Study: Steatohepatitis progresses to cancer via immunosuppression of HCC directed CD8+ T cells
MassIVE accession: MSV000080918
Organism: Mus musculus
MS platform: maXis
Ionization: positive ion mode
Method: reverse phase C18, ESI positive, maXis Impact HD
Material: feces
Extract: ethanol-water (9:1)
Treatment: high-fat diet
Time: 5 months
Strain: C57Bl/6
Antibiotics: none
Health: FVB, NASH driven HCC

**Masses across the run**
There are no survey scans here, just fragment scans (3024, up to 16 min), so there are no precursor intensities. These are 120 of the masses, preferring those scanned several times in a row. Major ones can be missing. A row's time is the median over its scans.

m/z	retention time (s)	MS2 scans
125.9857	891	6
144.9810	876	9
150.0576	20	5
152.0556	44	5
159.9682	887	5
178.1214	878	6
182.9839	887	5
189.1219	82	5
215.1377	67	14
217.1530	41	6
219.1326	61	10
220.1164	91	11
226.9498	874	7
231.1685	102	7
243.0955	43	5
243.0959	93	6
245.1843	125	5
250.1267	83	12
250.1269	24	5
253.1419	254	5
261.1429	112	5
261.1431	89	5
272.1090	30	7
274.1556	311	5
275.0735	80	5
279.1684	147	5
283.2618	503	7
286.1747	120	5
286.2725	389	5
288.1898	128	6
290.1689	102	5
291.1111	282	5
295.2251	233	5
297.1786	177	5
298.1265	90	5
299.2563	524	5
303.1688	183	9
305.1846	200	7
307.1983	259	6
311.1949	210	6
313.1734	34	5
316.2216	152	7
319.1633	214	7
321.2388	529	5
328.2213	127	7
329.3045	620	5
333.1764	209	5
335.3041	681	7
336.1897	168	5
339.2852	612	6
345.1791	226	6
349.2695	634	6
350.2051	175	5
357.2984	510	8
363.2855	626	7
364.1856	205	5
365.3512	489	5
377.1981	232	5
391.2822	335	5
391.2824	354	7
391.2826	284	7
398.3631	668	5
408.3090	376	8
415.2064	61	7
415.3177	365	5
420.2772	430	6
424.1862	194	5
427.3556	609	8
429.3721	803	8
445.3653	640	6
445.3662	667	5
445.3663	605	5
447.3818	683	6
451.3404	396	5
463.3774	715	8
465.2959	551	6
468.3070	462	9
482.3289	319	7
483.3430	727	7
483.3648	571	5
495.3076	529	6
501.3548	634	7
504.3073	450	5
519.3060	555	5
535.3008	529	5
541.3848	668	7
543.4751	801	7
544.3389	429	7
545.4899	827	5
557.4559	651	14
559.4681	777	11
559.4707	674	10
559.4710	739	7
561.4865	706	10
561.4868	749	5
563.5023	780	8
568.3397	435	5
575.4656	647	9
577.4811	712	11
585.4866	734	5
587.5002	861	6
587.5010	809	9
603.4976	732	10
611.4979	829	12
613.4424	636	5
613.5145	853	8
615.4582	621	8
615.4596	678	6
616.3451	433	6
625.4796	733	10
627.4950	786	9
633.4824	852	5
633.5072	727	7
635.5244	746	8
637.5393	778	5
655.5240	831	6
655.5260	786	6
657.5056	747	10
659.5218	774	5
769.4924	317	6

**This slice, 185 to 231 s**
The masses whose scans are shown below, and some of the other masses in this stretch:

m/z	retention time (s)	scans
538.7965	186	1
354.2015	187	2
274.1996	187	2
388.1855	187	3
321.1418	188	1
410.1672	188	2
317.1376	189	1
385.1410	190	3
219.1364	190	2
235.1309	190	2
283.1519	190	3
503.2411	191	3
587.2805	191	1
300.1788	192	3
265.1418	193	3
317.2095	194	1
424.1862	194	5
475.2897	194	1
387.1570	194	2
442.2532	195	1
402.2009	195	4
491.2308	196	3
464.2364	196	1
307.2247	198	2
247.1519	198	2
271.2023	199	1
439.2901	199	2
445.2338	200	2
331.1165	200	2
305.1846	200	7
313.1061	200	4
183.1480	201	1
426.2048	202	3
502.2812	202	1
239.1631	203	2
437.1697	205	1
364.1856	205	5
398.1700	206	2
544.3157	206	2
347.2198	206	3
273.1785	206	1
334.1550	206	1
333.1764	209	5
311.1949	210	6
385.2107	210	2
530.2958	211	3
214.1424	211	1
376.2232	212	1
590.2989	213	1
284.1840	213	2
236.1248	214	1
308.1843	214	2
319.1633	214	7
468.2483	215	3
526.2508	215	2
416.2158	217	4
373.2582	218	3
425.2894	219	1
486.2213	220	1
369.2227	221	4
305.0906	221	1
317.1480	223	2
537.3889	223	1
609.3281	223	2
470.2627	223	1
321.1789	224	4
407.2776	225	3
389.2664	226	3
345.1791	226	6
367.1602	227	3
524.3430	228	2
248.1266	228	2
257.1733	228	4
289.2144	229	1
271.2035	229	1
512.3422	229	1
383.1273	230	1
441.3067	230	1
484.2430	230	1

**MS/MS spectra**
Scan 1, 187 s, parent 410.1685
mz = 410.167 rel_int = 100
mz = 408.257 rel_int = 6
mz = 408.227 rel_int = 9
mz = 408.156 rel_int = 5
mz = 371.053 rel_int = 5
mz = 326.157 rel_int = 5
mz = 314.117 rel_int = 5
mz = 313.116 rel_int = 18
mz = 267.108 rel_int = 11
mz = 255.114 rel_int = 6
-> Likely formula C20H25N3O5 ([M+Na]+, ion C20H25N3NaO5+). Class: Carboxylic acids and derivatives. This ion alone may not settle the call.
Annotated peaks: 410.167 = C20H25N3NaO5+ (precursor) | 267.108 = C14H16N2NaO2+

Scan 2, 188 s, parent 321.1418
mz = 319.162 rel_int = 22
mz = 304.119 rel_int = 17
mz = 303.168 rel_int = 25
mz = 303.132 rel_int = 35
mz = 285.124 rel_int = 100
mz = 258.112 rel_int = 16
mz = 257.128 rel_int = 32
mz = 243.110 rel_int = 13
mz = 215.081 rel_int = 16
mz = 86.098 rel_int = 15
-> Tentative composition C16H21N2O5+. The call may need more than this one scan.
Annotated peaks: 304.119 = C16H18NO5+ loss of NH3 | 303.132 = C16H19N2O4+ loss of H2O | 285.124 = C16H17N2O3+ loss of 2 H2O | 258.112 = C15H16NO3+ loss of CH5NO2 | 257.128 = C15H17N2O2+ loss of CH2O2 + H2O | 215.081 = C12H11N2O2+
Ranked candidates for C16H20N2O5 [M+H]+: 12% NC(Cc1cn(C2CC(O)C(CO)O2)c2ccccc12)C(=O)O (in silico) | 88% something else

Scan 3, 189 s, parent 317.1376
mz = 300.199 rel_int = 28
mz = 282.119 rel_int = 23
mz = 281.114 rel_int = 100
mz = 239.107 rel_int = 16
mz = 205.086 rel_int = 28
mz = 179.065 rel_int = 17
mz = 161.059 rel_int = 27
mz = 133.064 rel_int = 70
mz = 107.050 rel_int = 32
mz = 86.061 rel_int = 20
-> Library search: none. Formula: undetermined. Mass differences fit 2 H2O to 281.114. Low-mass fragments fit 86.061 C4H8NO+.

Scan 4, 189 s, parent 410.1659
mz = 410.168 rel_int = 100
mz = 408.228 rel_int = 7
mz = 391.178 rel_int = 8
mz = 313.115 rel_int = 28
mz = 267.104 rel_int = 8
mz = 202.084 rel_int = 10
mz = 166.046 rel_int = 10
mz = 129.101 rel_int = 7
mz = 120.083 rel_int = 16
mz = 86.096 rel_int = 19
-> Likely formula C20H25N3O5 ([M+Na]+, ion C20H25N3NaO5+). Class: Carboxylic acids and derivatives. This ion alone may not settle the call.
Annotated peaks: 410.168 = C20H25N3NaO5+ (precursor) | 129.101 = C6H13N2O+ | 86.096 = C5H12N+

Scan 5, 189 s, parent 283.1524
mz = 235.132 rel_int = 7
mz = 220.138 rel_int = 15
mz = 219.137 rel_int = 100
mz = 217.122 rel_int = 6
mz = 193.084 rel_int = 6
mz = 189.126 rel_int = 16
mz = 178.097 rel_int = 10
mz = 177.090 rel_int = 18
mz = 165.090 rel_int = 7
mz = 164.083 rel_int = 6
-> Likely formula C15H22O5 ([M+H]+, ion C15H23O5+).
Annotated peaks: 235.132 = C14H19O3+ loss of CH4O2 | 219.137 = C14H19O2+ loss of CH2O2 + H2O | 217.122 = C14H17O2+ | 193.084 = C11H13O3+ loss of C4H10O2 | 189.126 = C13H17O+ loss of C2H6O4 | 177.090 = C11H13O2+ | 165.090 = C10H13O2+

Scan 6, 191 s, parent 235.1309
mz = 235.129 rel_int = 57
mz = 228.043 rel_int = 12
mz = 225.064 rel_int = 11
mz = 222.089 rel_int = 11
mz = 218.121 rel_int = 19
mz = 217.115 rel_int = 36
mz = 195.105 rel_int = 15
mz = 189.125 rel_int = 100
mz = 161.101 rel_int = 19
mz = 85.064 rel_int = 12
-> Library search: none. Formula: undetermined. Mass differences fit CH2O2 to 189.125.

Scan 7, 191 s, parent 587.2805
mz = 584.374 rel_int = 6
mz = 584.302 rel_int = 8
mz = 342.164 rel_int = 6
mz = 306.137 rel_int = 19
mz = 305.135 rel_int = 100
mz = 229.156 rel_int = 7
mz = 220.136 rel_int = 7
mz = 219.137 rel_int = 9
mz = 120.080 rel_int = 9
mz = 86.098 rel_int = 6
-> Elutes with scan 5, and the two masses fit one molecule, C15H22O5, as [M+H]+ there and [2M+Na]+ here. So this ion is probably C30H44NaO10+.
Annotated peaks: 219.137 = C14H19O2+

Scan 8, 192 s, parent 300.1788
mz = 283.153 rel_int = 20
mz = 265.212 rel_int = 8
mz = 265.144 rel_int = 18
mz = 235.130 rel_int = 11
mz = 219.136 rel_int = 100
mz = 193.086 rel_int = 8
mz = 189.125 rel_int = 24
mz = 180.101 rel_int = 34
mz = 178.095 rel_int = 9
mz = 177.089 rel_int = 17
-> Appears at about the same time as scan 5, and the two masses fit one molecule, C15H22O5, as [M+H]+ there and [M+NH4]+ here. That would make the ion C15H26NO5+.
Annotated peaks: 283.153 = C15H23O5+ loss of NH3 | 265.144 = C15H21O4+ loss of H2O + NH3 | 235.130 = C14H19O3+ | 219.136 = C14H19O2+ | 189.125 = C13H17O+ | 180.101 = C10H14NO2+

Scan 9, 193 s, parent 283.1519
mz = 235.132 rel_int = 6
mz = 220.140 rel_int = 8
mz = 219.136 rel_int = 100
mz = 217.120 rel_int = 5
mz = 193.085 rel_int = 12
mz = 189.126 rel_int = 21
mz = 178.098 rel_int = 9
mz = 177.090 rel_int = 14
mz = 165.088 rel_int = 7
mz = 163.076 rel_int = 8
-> Likely formula C15H22O5 ([M+H]+, ion C15H23O5+).
Annotated peaks: 235.132 = C14H19O3+ loss of CH4O2 | 219.136 = C14H19O2+ loss of CH2O2 + H2O | 217.120 = C14H17O2+ | 193.085 = C11H13O3+ loss of C4H10O2 | 189.126 = C13H17O+ loss of C2H6O4 | 177.090 = C11H13O2+ | 163.076 = C10H11O2+

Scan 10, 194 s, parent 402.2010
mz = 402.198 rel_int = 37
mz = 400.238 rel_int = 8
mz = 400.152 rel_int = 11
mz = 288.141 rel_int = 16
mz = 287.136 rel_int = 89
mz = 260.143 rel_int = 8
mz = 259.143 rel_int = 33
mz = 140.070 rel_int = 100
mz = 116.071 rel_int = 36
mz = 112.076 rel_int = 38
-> Likely formula C21H27N3O5 ([M+H]+, ion C21H28N3O5+). Class: Polypeptides.
Annotated peaks: 402.198 = C21H28N3O5+ (precursor) | 287.136 = C16H19N2O3+ | 259.143 = C15H19N2O2+ | 140.070 = C7H10NO2+ | 116.071 = C5H10NO2+ | 112.076 = C6H10NO+
Ranked candidates for C21H27N3O5 [M+H]+: 23% CC(=O)N1CCCC1C(=O)NC(Cc1ccccc1)C(=O)N1CCCC1C(=O)O (in silico) | 77% something else

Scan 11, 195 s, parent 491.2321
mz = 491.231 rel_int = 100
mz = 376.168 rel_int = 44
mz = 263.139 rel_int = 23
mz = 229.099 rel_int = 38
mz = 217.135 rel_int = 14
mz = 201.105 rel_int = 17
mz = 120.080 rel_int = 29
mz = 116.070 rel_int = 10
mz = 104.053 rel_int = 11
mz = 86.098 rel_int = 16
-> Likely formula C24H34N4O5S ([M+H]+, ion C24H35N4O5S+). Class: Polypeptides.
Annotated peaks: 491.231 = C24H35N4O5S+ (precursor) | 376.168 = C19H26N3O3S+ | 201.105 = C9H17N2OS+ | 120.080 = C8H10N+ | 116.070 = C5H10NO2+ | 104.053 = C4H10NS+
Ranked candidates for C24H34N4O5S [M+H]+: 22% CSCCC(N)C(=O)N1CCCC1C(=O)NC(Cc1ccccc1)C(=O)N1CCCC1C(=O)O (in silico) | 78% something else

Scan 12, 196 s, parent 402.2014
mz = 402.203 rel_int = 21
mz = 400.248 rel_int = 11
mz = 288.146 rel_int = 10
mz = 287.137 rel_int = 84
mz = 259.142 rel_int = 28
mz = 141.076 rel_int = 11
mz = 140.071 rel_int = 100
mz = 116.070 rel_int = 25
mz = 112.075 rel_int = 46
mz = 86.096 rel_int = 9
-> Likely formula C21H27N3O5 ([M+H]+, ion C21H28N3O5+). Class: Polypeptides.
Annotated peaks: 402.203 = C21H28N3O5+ (precursor) | 288.146 = C19H18N3+ | 287.137 = C16H19N2O3+ | 259.142 = C15H19N2O2+ | 140.071 = C7H10NO2+ | 116.070 = C5H10NO2+ | 112.075 = C6H10NO+ | 86.096 = C5H12N+
Ranked candidates for C21H27N3O5 [M+H]+: 23% CC(=O)N1CCCC1C(=O)NC(Cc1ccccc1)C(=O)N1CCCC1C(=O)O (in silico) | 77% something else

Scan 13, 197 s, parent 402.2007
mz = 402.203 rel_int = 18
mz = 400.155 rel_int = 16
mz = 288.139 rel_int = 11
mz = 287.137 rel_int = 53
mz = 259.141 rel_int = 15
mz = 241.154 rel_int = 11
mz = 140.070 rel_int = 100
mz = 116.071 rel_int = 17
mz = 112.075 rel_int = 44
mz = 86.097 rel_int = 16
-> Likely formula C21H27N3O5 ([M+H]+, ion C21H28N3O5+). Class: Polypeptides.
Annotated peaks: 402.203 = C21H28N3O5+ (precursor) | 287.137 = C16H19N2O3+ | 259.141 = C15H19N2O2+ | 241.154 = C12H21N2O3+ | 140.070 = C7H10NO2+ | 116.071 = C5H10NO2+ | 112.075 = C6H10NO+ | 86.097 = C5H12N+
Ranked candidates for C21H27N3O5 [M+H]+: 23% CC(=O)N1CCCC1C(=O)NC(Cc1ccccc1)C(=O)N1CCCC1C(=O)O (in silico) | 77% something else

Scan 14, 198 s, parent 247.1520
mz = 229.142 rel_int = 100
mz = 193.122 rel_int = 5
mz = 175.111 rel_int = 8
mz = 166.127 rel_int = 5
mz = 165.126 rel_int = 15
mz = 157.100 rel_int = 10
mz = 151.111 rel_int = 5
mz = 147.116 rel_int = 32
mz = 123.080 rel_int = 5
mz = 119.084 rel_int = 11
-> Likely formula C12H22O5 ([M+H]+, ion C12H23O5+).
Annotated peaks: 229.142 = C12H21O4+ loss of H2O | 193.122 = C12H17O2+ loss of 3 H2O | 175.111 = C12H15O+ | 165.126 = C11H17O+ | 157.100 = C12H13+ | 151.111 = C10H15O+ | 147.116 = C11H15+ | 123.080 = C8H11O+ | 119.084 = C9H11+

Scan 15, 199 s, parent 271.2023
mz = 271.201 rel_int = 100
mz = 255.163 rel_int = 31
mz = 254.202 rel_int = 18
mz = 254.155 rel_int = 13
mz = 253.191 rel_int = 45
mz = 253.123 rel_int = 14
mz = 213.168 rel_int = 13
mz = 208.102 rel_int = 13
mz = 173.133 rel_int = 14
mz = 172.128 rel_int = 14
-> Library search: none. Formula: undetermined. Mass differences fit H2O to 253.191.

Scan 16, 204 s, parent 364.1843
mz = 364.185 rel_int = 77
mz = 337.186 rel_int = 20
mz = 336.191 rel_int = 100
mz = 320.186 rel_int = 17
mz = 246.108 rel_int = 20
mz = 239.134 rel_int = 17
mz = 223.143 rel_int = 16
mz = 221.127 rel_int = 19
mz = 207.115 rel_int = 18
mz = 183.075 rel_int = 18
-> Ion formula C18H26N3O5+; adduct and structure open. A better scan would help confirm this.
Annotated peaks: 364.185 = C18H26N3O5+ (precursor) | 336.191 = C17H26N3O4+ loss of CO | 246.108 = C9H16N3O5+ | 223.143 = C12H19N2O2+ | 221.127 = C12H17N2O2+ | 207.115 = C16H15+ | 183.075 = C8H11N2O3+

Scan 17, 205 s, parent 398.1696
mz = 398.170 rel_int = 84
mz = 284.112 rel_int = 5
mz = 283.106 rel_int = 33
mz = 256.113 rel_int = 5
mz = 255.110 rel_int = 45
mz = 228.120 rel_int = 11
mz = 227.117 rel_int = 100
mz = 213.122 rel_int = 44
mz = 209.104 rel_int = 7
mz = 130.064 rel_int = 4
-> Likely formula C21H23N3O5 ([M+H]+, ion C21H24N3O5+).
Annotated peaks: 398.170 = C21H24N3O5+ (precursor) | 283.106 = C16H15N2O3+ | 255.110 = C15H15N2O2+ | 227.117 = C14H15N2O+ | 213.122 = C10H17N2O3+
Ranked candidates for C21H23N3O5 [M+H]+: 21% O=C(Cc1c[nH]c2ccccc12)C(=O)N1CCCC1C(=O)N1CCCC1C(=O)O (in silico) | 79% something else

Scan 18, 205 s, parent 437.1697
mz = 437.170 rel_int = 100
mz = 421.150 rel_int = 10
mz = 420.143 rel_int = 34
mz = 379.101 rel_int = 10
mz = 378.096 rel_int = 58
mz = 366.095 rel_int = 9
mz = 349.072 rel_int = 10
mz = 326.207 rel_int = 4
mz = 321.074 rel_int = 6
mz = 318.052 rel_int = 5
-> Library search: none. Candidate ion formulas, none certain: C24H25N2O6+ 0.74; C22H27ClN4NaO2+ 0.12. Assuming C24H25N2O6+: assigned ions: 420.143 C24H22NO6+, 378.096 C21H16NO6+, 366.095 C20H16NO6+, 349.072 C20H13O6+, 321.074 C19H13O5+. Mass differences fit NH3 to 420.143, C3H9N to 378.096.

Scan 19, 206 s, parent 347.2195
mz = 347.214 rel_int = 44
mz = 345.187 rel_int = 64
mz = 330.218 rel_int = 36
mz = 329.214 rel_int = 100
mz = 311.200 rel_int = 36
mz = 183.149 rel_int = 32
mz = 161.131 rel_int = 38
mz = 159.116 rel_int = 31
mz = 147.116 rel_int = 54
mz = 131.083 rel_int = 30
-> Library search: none. Formula: undetermined. Mass differences fit 2 H2O to 311.200. Low-mass fragments fit 159.116 C12H15+, 147.116 C11H15+.

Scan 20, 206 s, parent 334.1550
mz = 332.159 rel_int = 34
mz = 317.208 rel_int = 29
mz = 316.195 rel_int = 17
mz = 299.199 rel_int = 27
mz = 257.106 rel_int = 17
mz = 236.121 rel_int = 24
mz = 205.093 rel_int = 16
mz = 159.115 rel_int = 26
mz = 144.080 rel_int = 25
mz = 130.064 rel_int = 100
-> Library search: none. Formula: undetermined.

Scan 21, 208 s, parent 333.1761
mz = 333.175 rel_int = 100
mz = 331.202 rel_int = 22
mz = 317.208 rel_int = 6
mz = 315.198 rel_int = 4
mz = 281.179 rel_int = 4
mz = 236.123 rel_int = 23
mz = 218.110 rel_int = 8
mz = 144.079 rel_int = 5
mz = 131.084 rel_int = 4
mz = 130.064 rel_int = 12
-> Tentative composition C16H26N2NaO4+. A better scan would help confirm this.

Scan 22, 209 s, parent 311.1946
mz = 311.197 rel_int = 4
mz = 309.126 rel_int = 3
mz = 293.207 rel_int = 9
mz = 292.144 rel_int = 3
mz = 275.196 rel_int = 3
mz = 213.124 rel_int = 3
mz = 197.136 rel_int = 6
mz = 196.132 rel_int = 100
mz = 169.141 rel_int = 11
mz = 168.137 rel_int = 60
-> Likely formula C16H26N2O4 ([M+H]+, ion C16H27N2O4+). Class: Carboxylic acids and derivatives.
Annotated peaks: 311.197 = C16H27N2O4+ (precursor) | 196.132 = C11H18NO2+ | 168.137 = C10H18NO+
Ranked candidates for C16H26N2O4 [M+H]+: 13% CC(C)(C)CC(=O)N1CCCC1C(=O)N1CCC(C(=O)O)C1 | 6% CCCCCC(=O)N1CCCC1C(=O)N1CCCC1C(=O)O (in silico) | 81% something else

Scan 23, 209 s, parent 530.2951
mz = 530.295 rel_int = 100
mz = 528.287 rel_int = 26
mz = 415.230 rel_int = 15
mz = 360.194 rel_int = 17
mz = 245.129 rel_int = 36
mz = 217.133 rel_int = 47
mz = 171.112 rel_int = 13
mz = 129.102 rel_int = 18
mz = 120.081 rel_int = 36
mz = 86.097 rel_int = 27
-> Tentative composition C27H40N5O6+. A better scan would help confirm this.
Annotated peaks: 530.295 = C27H40N5O6+ (precursor) | 415.230 = C22H31N4O4+ | 360.194 = C24H26NO2+ | 217.133 = C13H17N2O+ | 171.112 = C8H15N2O2+ | 129.102 = C6H13N2O+ | 120.081 = C8H10N+ | 86.097 = C5H12N+

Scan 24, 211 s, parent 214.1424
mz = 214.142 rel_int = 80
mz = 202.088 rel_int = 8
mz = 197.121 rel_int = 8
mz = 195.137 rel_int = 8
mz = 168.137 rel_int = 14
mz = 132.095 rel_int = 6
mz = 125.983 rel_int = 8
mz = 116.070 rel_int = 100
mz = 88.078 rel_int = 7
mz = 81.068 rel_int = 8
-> Likely formula C11H19NO3 ([M+H]+, ion C11H20NO3+). Class: Carboxylic acids and derivatives.
Annotated peaks: 214.142 = C11H20NO3+ (precursor) | 168.137 = C10H18NO+ loss of CH2O2 | 116.070 = C5H10NO2+ loss of C6H10O | 81.068 = C6H9+

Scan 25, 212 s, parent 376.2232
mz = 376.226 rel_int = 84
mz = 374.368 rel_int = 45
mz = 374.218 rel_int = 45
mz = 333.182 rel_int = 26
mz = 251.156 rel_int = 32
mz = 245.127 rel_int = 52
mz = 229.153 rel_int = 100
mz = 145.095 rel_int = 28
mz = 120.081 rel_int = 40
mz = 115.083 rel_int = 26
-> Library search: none. Formula: undetermined. Low-mass fragments fit 145.095 C6H13N2O2+, 120.081 C8H10N+. Possible markers: 120.081 (phenylalanine immonium).

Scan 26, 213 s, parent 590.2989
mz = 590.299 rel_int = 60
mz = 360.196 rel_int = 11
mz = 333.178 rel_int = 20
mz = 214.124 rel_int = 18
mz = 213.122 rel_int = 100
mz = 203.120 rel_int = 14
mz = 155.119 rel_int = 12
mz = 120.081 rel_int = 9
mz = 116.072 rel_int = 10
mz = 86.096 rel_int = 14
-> Likely formula C29H43N5O6S ([M+H]+, ion C29H44N5O6S+). Class: Polypeptides. A better scan would help confirm this.
Annotated peaks: 590.299 = C29H44N5O6S+ (precursor) | 213.122 = C10H17N2O3+ | 203.120 = C9H19N2OS+ | 120.081 = C8H10N+ | 86.096 = C5H12N+
Ranked candidates for C29H43N5O6S [M+H]+: 18% CSCCC(NC(=O)C(N)C(C)C)C(=O)NC(Cc1ccccc1)C(=O)N1CCCC1C(=O)N1CCCC1C(=O)O (in silico) | 82% something else

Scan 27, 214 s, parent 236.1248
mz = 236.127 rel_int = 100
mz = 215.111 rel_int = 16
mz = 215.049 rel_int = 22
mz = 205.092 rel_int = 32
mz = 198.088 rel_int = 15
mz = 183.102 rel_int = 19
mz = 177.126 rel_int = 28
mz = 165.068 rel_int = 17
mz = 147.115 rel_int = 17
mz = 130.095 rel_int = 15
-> Appears at about the same time as scan 24, and the two masses fit one molecule, C11H19NO3, as [M+H]+ there and [M+Na]+ here. So this ion is probably C11H19NNaO3+.

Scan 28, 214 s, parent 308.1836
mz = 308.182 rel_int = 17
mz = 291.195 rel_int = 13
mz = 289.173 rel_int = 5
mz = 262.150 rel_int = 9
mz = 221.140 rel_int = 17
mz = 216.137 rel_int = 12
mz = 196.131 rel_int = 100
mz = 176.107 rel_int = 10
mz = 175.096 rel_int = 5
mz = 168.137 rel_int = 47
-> Tentative composition C17H26NO4+.
Annotated peaks: 308.182 = C17H26NO4+ (precursor) | 216.137 = C14H18NO+ loss of C3H8O3 | 196.131 = C11H18NO2+ | 176.107 = C11H14NO+ | 175.096 = C8H15O4+ | 168.137 = C10H18NO+

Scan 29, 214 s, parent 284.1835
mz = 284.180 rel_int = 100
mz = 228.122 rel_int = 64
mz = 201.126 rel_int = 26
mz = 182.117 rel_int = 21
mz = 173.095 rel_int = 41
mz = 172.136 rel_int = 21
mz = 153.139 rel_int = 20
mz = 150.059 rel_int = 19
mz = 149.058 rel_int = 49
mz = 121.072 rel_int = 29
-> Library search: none. Formula: undetermined. Mass differences fit C4H8 to 228.122. Low-mass fragments fit 153.139 C9H17N2+.

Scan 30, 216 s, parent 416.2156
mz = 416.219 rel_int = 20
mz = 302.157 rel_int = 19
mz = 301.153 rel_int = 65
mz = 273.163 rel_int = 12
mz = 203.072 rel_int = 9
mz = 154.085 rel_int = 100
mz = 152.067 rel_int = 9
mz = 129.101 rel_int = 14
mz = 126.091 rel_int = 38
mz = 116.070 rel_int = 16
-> Likely formula C22H29N3O5 ([M+H]+, ion C22H30N3O5+). A better scan would help confirm this.
Annotated peaks: 416.219 = C22H30N3O5+ (precursor) | 301.153 = C17H21N2O3+ | 273.163 = C21H21+ | 154.085 = C8H12NO2+ | 152.067 = C3H10N3O4+ | 129.101 = C6H13N2O+ | 126.091 = C7H12NO+ | 116.070 = C5H10NO2+

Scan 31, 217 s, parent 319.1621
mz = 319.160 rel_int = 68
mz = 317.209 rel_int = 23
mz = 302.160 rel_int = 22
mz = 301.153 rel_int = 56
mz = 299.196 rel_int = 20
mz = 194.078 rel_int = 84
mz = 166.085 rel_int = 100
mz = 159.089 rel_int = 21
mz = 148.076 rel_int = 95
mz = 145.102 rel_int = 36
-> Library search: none. Formula: undetermined. Mass differences fit H2O to 301.153. Low-mass fragments fit 145.102 C11H13+.

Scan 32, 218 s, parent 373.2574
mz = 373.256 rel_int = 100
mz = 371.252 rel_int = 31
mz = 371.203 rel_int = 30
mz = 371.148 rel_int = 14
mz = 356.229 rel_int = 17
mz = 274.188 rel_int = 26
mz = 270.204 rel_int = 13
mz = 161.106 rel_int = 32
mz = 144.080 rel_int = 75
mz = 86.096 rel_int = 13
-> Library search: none. Formula: undetermined. Mass differences fit NH3 to 356.229. Low-mass fragments fit 144.080 C10H10N+, 86.096 C5H12N+. Possible markers: 86.096 (leucine or isoleucine immonium).

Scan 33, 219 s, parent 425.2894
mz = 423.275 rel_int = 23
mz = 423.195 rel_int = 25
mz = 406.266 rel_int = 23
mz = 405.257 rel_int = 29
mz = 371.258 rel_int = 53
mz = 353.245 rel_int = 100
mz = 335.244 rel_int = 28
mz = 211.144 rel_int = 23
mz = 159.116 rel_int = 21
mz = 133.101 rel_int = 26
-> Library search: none. Formula: undetermined. Mass differences fit 3 H2O to 371.258. Low-mass fragments fit 159.116 C12H15+, 133.101 C10H13+.

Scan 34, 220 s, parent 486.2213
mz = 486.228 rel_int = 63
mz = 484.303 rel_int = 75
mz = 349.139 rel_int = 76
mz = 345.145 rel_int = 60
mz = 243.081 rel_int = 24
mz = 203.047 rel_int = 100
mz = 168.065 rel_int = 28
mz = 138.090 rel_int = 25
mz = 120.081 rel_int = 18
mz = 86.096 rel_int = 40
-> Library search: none. Formula: undetermined. Low-mass fragments fit 120.081 C8H10N+, 86.096 C5H12N+. Possible markers: 120.081 (phenylalanine immonium), 86.096 (leucine or isoleucine immonium).

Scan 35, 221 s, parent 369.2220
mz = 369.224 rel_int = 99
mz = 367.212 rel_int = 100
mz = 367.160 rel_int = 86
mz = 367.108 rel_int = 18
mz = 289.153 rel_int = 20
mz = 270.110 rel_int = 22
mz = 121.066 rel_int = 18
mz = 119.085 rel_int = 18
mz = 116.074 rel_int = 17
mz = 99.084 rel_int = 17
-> Tentative composition C18H34NaO6+. This ion alone may not settle the call.

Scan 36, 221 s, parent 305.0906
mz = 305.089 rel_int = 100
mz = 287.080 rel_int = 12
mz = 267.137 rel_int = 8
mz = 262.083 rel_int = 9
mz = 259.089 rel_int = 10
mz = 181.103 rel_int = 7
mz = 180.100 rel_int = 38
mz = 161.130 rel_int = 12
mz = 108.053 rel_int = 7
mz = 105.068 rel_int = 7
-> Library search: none. Formula: undetermined. Mass differences fit H2O to 287.080, HNCO to 262.083.

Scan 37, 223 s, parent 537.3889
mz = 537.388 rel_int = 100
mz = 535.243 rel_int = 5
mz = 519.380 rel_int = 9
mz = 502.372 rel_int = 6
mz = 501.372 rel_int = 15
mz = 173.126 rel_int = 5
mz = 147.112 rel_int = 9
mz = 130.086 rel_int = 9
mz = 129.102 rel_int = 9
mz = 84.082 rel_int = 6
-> Ion formula C30H53N2O6+; adduct and structure open. Class: Steroids and steroid derivatives.
Annotated peaks: 537.388 = C30H53N2O6+ (precursor) | 519.380 = C30H51N2O5+ loss of H2O | 147.112 = C6H15N2O2+ | 130.086 = C6H12NO2+ | 129.102 = C6H13N2O+ | 84.082 = C5H10N+

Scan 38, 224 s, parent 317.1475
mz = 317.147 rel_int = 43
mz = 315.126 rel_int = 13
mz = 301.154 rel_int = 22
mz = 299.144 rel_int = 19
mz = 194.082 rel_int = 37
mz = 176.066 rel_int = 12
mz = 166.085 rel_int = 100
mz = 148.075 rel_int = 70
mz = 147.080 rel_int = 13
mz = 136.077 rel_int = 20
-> Tentative composition C17H21N2O4+.
Annotated peaks: 317.147 = C17H21N2O4+ (precursor) | 194.082 = C10H12NO3+ | 166.085 = C9H12NO2+ | 148.075 = C9H10NO+ | 147.080 = C10H11O+

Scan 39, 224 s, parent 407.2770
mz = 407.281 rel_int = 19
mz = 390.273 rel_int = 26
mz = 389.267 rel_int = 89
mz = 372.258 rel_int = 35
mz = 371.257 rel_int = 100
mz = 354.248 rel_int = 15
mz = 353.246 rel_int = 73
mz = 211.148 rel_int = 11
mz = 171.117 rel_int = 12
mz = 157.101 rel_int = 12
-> Ion formula C24H39O5+; adduct and structure open. Class: Steroids and steroid derivatives.
Annotated peaks: 407.281 = C24H39O5+ (precursor) | 389.267 = C24H37O4+ loss of H2O | 371.257 = C24H35O3+ loss of 2 H2O | 353.246 = C24H33O2+ loss of 3 H2O | 211.148 = C16H19+ | 171.117 = C13H15+ | 157.101 = C12H13+

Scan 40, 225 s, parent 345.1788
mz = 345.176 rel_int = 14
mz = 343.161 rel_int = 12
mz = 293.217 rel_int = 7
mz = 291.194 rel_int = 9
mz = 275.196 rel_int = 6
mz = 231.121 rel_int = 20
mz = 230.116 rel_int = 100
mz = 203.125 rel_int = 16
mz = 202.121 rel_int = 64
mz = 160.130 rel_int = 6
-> Likely formula C19H24N2O4 ([M+H]+, ion C19H25N2O4+).
Annotated peaks: 345.176 = C19H25N2O4+ (precursor) | 230.116 = C14H16NO2+ | 202.121 = C13H16NO+
Ranked candidates for C19H24N2O4 [M+H]+: 16% CC(C)C(NC(=O)C=Cc1ccccc1)C(=O)N1CCCC1C(=O)O | 7% O=C(O)C1CCCN1C(=O)C1CCCN1C(=O)CCc1ccccc1 (in silico) | 77% something else

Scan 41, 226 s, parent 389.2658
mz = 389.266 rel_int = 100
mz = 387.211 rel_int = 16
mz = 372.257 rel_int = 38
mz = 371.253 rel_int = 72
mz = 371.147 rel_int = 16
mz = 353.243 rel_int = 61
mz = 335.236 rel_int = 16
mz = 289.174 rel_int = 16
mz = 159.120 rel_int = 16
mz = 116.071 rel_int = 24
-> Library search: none. Candidate ion formulas, none certain: C19H37N2O6+ 0.08. Mass differences fit H2O to 371.253, 2 H2O to 353.243, 3 H2O to 335.236. Low-mass fragments fit 116.071 C5H10NO2+.

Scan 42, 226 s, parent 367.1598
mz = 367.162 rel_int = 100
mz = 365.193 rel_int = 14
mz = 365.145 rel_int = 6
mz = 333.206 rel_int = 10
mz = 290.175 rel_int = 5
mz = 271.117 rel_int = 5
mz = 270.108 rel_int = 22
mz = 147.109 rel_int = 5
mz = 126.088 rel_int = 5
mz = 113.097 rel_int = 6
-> Elutes with scan 40, and the two masses fit one molecule, C19H24N2O4, as [M+H]+ there and [M+Na]+ here. The ion is then C19H24N2NaO4+.

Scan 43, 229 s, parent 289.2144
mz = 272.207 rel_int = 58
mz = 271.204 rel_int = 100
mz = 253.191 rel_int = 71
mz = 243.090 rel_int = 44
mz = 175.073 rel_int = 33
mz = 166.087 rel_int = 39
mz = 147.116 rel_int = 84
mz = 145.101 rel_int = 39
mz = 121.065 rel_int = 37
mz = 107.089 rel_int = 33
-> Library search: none. Formula: undetermined. Mass differences fit H2O to 271.204. Low-mass fragments fit 147.116 C11H15+, 145.101 C11H13+.

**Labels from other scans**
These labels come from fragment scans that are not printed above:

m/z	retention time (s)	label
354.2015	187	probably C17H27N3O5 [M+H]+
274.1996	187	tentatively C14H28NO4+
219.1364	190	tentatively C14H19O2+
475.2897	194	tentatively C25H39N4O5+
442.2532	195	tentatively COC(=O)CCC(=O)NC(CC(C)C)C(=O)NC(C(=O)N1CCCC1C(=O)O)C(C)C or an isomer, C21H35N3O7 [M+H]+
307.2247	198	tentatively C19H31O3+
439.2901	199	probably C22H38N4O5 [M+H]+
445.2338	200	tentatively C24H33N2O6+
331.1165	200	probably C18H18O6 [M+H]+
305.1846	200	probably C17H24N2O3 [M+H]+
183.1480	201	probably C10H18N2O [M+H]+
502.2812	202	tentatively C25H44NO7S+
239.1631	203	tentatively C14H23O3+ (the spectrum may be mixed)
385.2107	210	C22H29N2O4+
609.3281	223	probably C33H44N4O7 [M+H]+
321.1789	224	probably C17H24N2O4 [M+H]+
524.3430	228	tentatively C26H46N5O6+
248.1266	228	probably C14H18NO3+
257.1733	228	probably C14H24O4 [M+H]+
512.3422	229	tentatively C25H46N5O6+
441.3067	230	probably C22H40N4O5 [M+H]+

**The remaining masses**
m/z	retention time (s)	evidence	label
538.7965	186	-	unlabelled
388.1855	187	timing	probably [M+H]+ of the molecule that gives 410.1672 (C20H25N3O5)
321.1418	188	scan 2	tentatively C16H21N2O5+
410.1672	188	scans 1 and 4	probably C20H25N3O5 [M+Na]+
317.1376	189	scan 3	unlabelled
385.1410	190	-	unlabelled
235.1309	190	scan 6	unlabelled
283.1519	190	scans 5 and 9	probably C15H22O5 [M+H]+
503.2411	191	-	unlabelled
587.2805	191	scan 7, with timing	probably [2M+Na]+ of the molecule that gives 283.1519 (C15H22O5)
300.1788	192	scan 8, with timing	probably [M+NH4]+ of the molecule that gives 283.1519 (C15H22O5)
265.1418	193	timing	probably [M+H-H2O]+ of the molecule that gives 283.1519 (C15H22O5)
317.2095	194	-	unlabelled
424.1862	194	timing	probably [M+Na]+ of the molecule that gives 402.2009 (C21H27N3O5)
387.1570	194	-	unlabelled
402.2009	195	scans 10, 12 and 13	probably C21H27N3O5 [M+H]+
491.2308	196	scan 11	probably C24H34N4O5S [M+H]+
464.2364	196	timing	probably [M+Na]+ of the molecule that gives 442.2532 (C21H35N3O7)
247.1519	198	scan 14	probably C12H22O5 [M+H]+
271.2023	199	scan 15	unlabelled
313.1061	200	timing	probably [M+H-H2O]+ of the molecule that gives 331.1165 (C18H18O6)
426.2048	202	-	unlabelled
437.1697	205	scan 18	unlabelled
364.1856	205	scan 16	probably C18H26N3O5+
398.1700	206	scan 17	probably C21H23N3O5 [M+H]+
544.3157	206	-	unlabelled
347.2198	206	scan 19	unlabelled
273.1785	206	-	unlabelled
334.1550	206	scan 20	unlabelled
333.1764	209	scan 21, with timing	probably [M+Na]+ of the molecule that gives 311.1949 (C16H26N2O4)
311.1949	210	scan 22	probably C16H26N2O4 [M+H]+
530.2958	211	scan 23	tentatively C27H40N5O6+
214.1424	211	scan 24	probably C11H19NO3 [M+H]+
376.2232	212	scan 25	unlabelled
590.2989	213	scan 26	probably C29H43N5O6S [M+H]+
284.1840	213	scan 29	unlabelled
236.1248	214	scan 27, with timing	probably [M+Na]+ of the molecule that gives 214.1424 (C11H19NO3)
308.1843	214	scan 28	tentatively C17H26NO4+
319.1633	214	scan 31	unlabelled
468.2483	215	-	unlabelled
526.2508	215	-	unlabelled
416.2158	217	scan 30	probably C22H29N3O5 [M+H]+
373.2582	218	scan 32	unlabelled
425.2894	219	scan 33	unlabelled
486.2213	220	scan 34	unlabelled
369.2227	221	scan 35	tentatively C18H34NaO6+
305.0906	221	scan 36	unlabelled
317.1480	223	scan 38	tentatively C17H21N2O4+
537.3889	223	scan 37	C30H53N2O6+
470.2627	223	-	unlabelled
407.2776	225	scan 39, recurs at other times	C24H39O5+ (perhaps background, or a peak's tail)
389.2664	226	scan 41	unlabelled
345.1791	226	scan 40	probably C19H24N2O4 [M+H]+
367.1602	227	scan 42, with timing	probably [M+Na]+ of the molecule that gives 345.1791 (C19H24N2O4)
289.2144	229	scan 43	unlabelled
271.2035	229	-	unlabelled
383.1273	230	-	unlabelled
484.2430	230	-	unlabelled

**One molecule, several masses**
- At 188 s, 2 masses probably come from one molecule, C20H25N3O5: 410.1672 [M+Na]+ and 388.1855 [M+H]+.
- At 190 s, 4 masses probably come from one molecule, C15H22O5: 283.1519 [M+H]+, 300.1788 [M+NH4]+, 265.1418 [M+H-H2O]+ and 587.2805 [2M+Na]+.
- At 195 s, 2 masses probably come from one molecule, tentatively COC(=O)CCC(=O)NC(CC(C)C)C(=O)NC(C(=O)N1CCCC1C(=O)O)C(C)C or an isomer (C21H35N3O7): 442.2532 [M+H]+ and 464.2364 [M+Na]+.
- At 195 s, 2 masses probably come from one molecule, C21H27N3O5: 402.2009 [M+H]+ and 424.1862 [M+Na]+.
- At 200 s, 2 masses probably come from one molecule, C18H18O6: 331.1165 [M+H]+ and 313.1061 [M+H-H2O]+.
- At 210 s, 2 masses probably come from one molecule, C16H26N2O4: 311.1949 [M+H]+ and 333.1764 [M+Na]+.
- At 211 s, 2 masses probably come from one molecule, C11H19NO3: 214.1424 [M+H]+ and 236.1248 [M+Na]+.
- At 226 s, 2 masses probably come from one molecule, C19H24N2O4: 345.1791 [M+H]+ and 367.1602 [M+Na]+.